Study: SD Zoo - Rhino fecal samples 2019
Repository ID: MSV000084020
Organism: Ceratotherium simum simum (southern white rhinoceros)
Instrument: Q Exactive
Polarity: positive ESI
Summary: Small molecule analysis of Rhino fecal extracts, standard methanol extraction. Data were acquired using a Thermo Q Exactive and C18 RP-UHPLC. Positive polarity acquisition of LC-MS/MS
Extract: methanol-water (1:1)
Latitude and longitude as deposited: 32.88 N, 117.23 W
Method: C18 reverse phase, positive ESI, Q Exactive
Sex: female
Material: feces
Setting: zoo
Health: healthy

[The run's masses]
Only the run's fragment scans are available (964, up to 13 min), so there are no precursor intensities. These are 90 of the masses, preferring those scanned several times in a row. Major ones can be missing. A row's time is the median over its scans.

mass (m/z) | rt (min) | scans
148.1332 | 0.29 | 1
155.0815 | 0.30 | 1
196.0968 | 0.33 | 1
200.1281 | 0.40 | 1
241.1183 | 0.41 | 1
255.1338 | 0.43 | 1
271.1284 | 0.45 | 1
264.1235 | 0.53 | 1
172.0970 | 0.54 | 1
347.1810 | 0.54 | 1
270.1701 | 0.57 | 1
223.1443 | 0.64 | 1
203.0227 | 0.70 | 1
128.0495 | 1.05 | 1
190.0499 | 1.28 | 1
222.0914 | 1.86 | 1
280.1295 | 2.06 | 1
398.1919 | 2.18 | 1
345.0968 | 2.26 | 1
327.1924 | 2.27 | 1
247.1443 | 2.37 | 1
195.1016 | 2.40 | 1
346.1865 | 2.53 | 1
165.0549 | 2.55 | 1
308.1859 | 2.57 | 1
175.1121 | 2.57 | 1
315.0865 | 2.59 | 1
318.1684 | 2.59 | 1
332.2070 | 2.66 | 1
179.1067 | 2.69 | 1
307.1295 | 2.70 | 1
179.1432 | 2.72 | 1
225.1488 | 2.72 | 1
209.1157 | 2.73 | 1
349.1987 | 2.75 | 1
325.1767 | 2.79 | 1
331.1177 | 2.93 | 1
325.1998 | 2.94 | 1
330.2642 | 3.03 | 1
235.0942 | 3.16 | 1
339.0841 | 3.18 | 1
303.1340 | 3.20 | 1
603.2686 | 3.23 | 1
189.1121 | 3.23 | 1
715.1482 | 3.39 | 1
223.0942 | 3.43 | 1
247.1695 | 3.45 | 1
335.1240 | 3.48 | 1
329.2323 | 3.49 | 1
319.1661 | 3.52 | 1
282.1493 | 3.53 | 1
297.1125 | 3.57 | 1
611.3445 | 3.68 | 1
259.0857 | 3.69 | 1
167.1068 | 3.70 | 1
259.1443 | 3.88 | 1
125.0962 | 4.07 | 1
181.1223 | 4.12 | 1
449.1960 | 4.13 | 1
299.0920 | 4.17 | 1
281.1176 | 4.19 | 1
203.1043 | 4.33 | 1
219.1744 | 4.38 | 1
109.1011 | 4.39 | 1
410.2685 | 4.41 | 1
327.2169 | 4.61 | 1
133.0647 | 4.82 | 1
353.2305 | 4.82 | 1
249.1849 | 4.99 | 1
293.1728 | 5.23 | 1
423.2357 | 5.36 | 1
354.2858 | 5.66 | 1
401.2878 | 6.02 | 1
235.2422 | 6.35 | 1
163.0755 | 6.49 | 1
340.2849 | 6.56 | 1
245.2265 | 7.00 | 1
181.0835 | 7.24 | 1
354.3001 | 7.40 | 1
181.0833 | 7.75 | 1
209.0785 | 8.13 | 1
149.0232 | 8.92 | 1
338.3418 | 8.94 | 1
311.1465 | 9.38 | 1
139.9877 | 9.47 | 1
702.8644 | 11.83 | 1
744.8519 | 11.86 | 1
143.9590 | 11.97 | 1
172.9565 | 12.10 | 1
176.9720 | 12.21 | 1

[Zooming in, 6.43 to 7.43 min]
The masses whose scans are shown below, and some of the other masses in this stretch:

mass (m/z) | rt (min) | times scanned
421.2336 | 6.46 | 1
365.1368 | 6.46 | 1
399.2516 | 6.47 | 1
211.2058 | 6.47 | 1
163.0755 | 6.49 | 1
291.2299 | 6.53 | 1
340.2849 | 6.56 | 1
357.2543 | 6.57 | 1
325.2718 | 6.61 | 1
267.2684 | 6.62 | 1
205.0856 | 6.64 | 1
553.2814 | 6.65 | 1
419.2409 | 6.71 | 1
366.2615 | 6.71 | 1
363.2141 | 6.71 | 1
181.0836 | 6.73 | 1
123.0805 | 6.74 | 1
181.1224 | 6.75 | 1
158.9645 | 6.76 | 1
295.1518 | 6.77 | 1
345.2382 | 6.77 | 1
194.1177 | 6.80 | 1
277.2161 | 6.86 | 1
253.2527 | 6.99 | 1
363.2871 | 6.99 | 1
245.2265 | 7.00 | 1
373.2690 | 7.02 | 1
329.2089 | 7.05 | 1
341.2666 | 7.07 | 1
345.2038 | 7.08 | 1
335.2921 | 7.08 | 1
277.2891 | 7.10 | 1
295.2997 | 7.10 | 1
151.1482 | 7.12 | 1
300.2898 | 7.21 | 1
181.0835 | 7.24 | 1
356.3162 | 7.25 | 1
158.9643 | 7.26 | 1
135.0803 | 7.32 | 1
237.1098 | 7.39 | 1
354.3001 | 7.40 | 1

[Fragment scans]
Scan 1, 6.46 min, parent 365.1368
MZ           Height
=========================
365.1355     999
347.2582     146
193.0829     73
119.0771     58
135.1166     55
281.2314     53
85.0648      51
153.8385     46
Tentative composition C20H22NaO5+. This scan alone may not settle the call.

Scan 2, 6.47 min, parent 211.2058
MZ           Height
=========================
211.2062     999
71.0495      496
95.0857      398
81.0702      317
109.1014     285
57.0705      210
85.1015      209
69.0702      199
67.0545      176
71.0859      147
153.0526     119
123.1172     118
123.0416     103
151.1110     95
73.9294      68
Composition C14H27O+; not identified further. Confidence 1.00.
Peaks:
  57.0705 C4H9+ (C10H18O lost)
  67.0545 C5H7+ (C9H20O lost)
  69.0702 C5H9+ (C9H18O lost)
  71.0495 C4H7O+ (C10H20 lost)
  71.0859 C5H11+ (C9H16O lost)
  81.0702 C6H9+ (C8H18O lost)
  85.1015 C6H13+ (C8H14O lost)
  95.0857 C7H11+ (C7H16O lost)
  109.1014 C8H13+ (C6H14O lost)
  123.1172 C9H15+ (C5H12O lost)
  211.2062 C14H27O+ (precursor)

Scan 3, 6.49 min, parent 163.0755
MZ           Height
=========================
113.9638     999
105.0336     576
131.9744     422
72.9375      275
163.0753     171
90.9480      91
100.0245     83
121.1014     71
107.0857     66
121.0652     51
Composition C10H11O2+; not identified further. Much of the strong signal is not assigned to this ion.

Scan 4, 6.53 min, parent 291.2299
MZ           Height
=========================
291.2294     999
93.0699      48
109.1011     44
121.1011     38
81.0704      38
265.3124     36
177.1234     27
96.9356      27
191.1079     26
Ion C17H32NaO2+, likely [M+Na]+ of C17H32O2; structure open. Another ion of the same compound would help confirm this. Confidence 0.80.
Peaks:
  81.0704 C6H9+
  93.0699 C7H9+
  109.1011 C8H13+ (C9H19NaO2 lost)
  121.1011 C9H13+
  291.2294 C17H32NaO2+ (precursor)

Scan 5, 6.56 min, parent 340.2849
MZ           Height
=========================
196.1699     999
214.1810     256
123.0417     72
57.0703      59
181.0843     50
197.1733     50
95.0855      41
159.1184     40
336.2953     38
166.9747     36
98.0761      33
Composition C20H38NO3+; not identified further. Confidence 0.99.
Peaks:
  57.0703 C4H9+
  95.0855 C7H11+
  196.1699 C12H22NO+ (C8H16O2 lost)
  214.1810 C12H24NO2+ (C8H14O lost)

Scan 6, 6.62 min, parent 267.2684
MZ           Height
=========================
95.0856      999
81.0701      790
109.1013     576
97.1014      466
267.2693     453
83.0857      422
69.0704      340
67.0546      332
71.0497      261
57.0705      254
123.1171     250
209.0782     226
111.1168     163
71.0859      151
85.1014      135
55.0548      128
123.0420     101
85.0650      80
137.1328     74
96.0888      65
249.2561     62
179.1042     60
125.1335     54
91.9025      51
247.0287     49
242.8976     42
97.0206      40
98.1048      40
Tentatively the lipid FOH 18:2 (C18H34O, [M+H]+). Confidence 0.53.
Peaks:
  55.0548 C4H7+
  57.0705 C4H9+
  67.0546 C5H7+
  69.0704 C5H9+ (C13H26O lost)
  71.0497 C4H7O+ (C14H28 lost)
  71.0859 C5H11+ (C13H24O lost)
  81.0701 C6H9+ (C12H26O lost)
  83.0857 C6H11+ (C12H24O lost)
  85.0650 C5H9O+ (C13H26 lost)
  85.1014 C6H13+ (C12H22O lost)
  95.0856 C7H11+ (C11H24O lost)
  97.1014 C7H13+ (C11H22O lost)
  109.1013 C8H13+ (C10H22O lost)
  111.1168 C8H15+ (C10H20O lost)
  123.1171 C9H15+ (C9H20O lost)
  125.1335 C9H17+ (C9H18O lost)
  137.1328 C10H17+ (C8H18O lost)
  267.2693 C18H35O+ (precursor)

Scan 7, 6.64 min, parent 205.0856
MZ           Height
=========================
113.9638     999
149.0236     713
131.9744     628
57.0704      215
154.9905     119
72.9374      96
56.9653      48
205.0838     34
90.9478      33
Composition C12H13O3+; not identified further. Much of the strong signal is not assigned to this ion.

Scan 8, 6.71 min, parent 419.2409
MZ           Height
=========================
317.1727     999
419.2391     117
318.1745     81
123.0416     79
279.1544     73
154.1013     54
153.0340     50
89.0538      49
Tentative composition C22H36NaO6+. Confidence 0.85.
Peaks:
  123.0416 C5H8NaO2+
  317.1727 C17H26NaO4+ (C5H10O2 lost)
  419.2391 C22H36NaO6+ (precursor)

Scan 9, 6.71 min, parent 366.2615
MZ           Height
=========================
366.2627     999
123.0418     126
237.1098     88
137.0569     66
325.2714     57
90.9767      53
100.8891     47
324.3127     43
Tentative composition C19H37NNaO4+. Confidence 0.71.
Peaks:
  123.0418 C5H8NaO2+
  137.0569 C6H10NaO2+
  237.1098 C11H18NaO4+ (C8H19N lost)
  366.2627 C19H37NNaO4+ (precursor)
Chance of each structure for C19H37NO4 [M+Na]+:
  2-[(2-methylpropan-2-yl)oxycarbonylamino]tetradecanoic acid, CCCCCCCCCCCCC(NC(=O)OC(C)(C)C)C(=O)O: 29%
  Ser-C16:0, CCCCCCCCCCCCCCCC(=O)NC(CO)C(=O)O: 11%
  something else: 60%

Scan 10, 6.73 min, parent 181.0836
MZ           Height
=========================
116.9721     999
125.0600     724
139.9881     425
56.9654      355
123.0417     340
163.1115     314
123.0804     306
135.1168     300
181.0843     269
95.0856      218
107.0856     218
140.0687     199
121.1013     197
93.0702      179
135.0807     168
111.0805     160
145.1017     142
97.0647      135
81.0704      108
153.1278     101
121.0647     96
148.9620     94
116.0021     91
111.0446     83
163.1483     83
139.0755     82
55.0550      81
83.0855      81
Tentative composition C8H14NaO3+. This spectrum alone may not be enough to confirm it.

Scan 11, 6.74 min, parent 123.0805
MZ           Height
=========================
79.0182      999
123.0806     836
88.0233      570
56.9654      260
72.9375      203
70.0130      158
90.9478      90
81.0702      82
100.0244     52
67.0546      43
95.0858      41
Ion C8H11O+, likely [M+H]+ of C8H10O; structure open.

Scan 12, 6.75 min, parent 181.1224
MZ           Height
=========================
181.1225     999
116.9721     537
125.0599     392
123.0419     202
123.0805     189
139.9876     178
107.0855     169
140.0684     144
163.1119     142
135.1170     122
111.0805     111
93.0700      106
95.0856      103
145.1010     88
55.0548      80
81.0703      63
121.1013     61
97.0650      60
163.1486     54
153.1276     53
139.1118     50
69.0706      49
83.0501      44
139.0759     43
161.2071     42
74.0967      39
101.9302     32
Ion C11H17O2+, likely [M+H]+ of C11H16O2; structure open. Confidence 0.91.
Peaks:
  55.0548 C4H7+ (C7H10O2 lost)
  69.0706 C5H9+ (C6H8O2 lost)
  81.0703 C6H9+ (C5H8O2 lost)
  83.0501 C5H7O+ (C6H10O lost)
  93.0700 C7H9+ (C4H8O2 lost)
  95.0856 C7H11+ (C4H6O2 lost)
  97.0650 C6H9O+ (C5H8O lost)
  107.0855 C8H11+ (C3H6O2 lost)
  111.0805 C7H11O+ (C4H6O lost)
  121.1013 C9H13+ (C2H4O2 lost)
  123.0805 C8H11O+ (C3H6O lost)
  125.0599 C7H9O2+ (C4H8 lost)
  135.1170 C10H15+ (CH2O2 lost)
  139.0759 C8H11O2+ (C3H6 lost)
  139.1118 C9H15O+ (C2H2O lost)
  145.1010 C11H13+ (2 H2O lost)
  153.1276 C10H17O+ (CO lost)
  163.1119 C11H15O+ (H2O lost)
  181.1225 C11H17O2+ (precursor)

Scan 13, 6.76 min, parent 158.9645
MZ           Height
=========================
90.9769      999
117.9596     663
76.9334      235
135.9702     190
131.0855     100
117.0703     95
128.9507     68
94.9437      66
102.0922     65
Likely salt cluster ion. Confidence 0.80.

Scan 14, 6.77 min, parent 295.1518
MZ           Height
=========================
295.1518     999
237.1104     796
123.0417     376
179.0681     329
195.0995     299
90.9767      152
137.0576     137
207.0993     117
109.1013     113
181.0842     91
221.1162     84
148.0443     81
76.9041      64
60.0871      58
Ion C14H24NaO5+, likely [M+Na]+ of C14H24O5; structure open. Confidence 0.81.
Peaks:
  109.1013 C8H13+ (C6H11NaO5 lost)
  123.0417 C5H8NaO2+ (C9H16O3 lost)
  137.0576 C6H10NaO2+ (C8H14O3 lost)
  179.0681 C8H12NaO3+ (C6H12O2 lost)
  181.0842 C8H14NaO3+ (C6H10O2 lost)
  195.0995 C9H16NaO3+ (C5H8O2 lost)
  207.0993 C10H16NaO3+ (C4H8O2 lost)
  237.1104 C11H18NaO4+ (C3H6O lost)
  295.1518 C14H24NaO5+ (precursor)
Chance of each structure for C14H24O5 [M+Na]+:
  CC(CC1COC(C)(C)O1)C1OC(C)(C)OC1C=O: 10%
  CC=CC1OC(C)(C)OC1C(O)C1COC(C)(C)O1: 5%
  something else: 85%

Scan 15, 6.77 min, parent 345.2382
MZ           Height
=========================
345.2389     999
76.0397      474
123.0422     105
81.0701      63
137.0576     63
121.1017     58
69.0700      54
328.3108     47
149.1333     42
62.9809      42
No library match. Formula candidates: C17H33N2O5+ 0.18. By mass alone: 121.1017 C9H13+, 81.0701 C6H9+, 76.0397 C2H6NO2+, 69.0700 C5H9+.

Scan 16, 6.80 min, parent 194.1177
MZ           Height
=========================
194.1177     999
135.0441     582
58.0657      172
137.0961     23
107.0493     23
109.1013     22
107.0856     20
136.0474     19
[M]+ of C11H16NO2; best candidate, uncertain: (4-carboxyphenyl)methyl-trimethylazanium, C[N+](C)(C)Cc1ccc(C(=O)O)cc1. Confidence 0.56.
Peaks:
  58.0657 C3H8N+ (C8H8O2 lost)
  135.0441 C8H7O2+ (C3H9N lost)
  194.1177 C11H16NO2+ (precursor)
Chance of each structure for C11H16NO2 [M]+:
  (4-carboxyphenyl)methyl-trimethylazanium, C[N+](C)(C)Cc1ccc(C(=O)O)cc1: 56%
  (3-carboxyphenyl)methyl-trimethylazanium, C[N+](C)(C)Cc1cccc(C(=O)O)c1: 6%
  something else: 38%

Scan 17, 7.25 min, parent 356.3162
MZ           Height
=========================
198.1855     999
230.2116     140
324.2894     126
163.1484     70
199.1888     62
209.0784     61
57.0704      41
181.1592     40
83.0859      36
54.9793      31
Ion C21H42NO3+, likely [M+H]+ of C21H41NO3; structure open. Confidence 0.99.
Peaks:
  57.0704 C4H9+
  163.1484 C12H19+
  181.1592 C12H21O+ (C9H21NO2 lost)
  198.1855 C12H24NO+ (C9H18O2 lost)
  230.2116 C13H28NO2+ (C8H14O lost)
  324.2894 C20H38NO2+ (CH4O lost)
Chance of each structure for C21H41NO3 [M+H]+:
  CCCCCCCC(=O)NCCCCCCCCCCCC(=O)OC (in silico): 19%
  CCCCCCCCC(=O)NCCCCCCCCCCCC(=O)O (in silico): 4%
  something else: 77%

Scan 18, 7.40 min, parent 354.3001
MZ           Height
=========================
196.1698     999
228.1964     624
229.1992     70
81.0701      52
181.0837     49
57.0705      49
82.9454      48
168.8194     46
Ion C21H40NO3+, likely [M+H]+ of C21H39NO3; structure open. Confidence 0.94.
Peaks:
  57.0705 C4H9+
  81.0701 C6H9+
  196.1698 C12H22NO+ (C9H18O2 lost)
  228.1964 C13H26NO2+ (C8H14O lost)
Chance of each structure for C21H39NO3 [M+H]+:
  octyl 1-octanoylpyrrolidine-2-carboxylate, CCCCCCCCOC(=O)C1CCCN1C(=O)CCCCCCC: 24%
  something else: 76%

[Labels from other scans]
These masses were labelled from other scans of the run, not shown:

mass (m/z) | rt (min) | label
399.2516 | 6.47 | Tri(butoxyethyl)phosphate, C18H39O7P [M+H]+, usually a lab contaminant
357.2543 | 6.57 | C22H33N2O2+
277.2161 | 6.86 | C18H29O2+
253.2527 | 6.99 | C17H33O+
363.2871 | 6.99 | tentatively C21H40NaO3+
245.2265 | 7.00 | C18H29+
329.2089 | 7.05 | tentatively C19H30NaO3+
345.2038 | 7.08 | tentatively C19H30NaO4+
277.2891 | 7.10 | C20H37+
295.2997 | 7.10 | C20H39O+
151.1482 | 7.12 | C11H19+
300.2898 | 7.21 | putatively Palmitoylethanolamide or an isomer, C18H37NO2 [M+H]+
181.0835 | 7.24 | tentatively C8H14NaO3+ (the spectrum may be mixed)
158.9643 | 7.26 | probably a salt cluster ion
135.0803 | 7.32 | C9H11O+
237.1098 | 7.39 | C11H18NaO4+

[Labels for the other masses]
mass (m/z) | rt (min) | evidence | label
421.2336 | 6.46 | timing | probably [M+Na]+ of the molecule that gives 399.2516 (Tri(butoxyethyl)phosphate), usually a lab contaminant
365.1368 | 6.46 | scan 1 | tentatively C20H22NaO5+
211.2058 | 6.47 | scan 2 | C14H27O+
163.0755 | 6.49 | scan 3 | probably C10H11O2+ (the spectrum may be mixed)
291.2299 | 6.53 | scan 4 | probably C17H32O2 [M+Na]+
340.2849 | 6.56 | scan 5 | C20H38NO3+
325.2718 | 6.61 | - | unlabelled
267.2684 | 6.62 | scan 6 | tentatively FOH 18:2, C18H34O [M+H]+
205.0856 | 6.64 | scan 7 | probably C12H13O3+ (the spectrum may be mixed)
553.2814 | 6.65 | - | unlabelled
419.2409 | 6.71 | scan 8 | tentatively C22H36NaO6+
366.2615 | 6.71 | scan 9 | tentatively C19H37NNaO4+
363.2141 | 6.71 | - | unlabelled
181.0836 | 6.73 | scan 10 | tentatively C8H14NaO3+
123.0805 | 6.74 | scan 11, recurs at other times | probably C8H10O [M+H]+ (perhaps background, or a peak's tail)
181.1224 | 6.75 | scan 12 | probably C11H16O2 [M+H]+
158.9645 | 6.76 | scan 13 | probably a salt cluster ion
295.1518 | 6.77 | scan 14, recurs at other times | probably C14H24O5 [M+Na]+ (perhaps background, or a peak's tail)
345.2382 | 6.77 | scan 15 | unlabelled
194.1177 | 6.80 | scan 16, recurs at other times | tentatively (4-carboxyphenyl)methyl-trimethylazanium, C11H16NO2 [M]+, usually a lab contaminant (perhaps background, or a peak's tail)
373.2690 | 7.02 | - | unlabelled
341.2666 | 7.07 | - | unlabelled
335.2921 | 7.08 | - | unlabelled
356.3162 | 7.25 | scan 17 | probably C21H41NO3 [M+H]+
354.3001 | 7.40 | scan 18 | probably C21H39NO3 [M+H]+

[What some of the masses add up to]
- At 6.47 min, 2 masses probably come from one molecule, Tri(butoxyethyl)phosphate (C18H39O7P), usually a lab contaminant: 399.2516 [M+H]+ and 421.2336 [M+Na]+.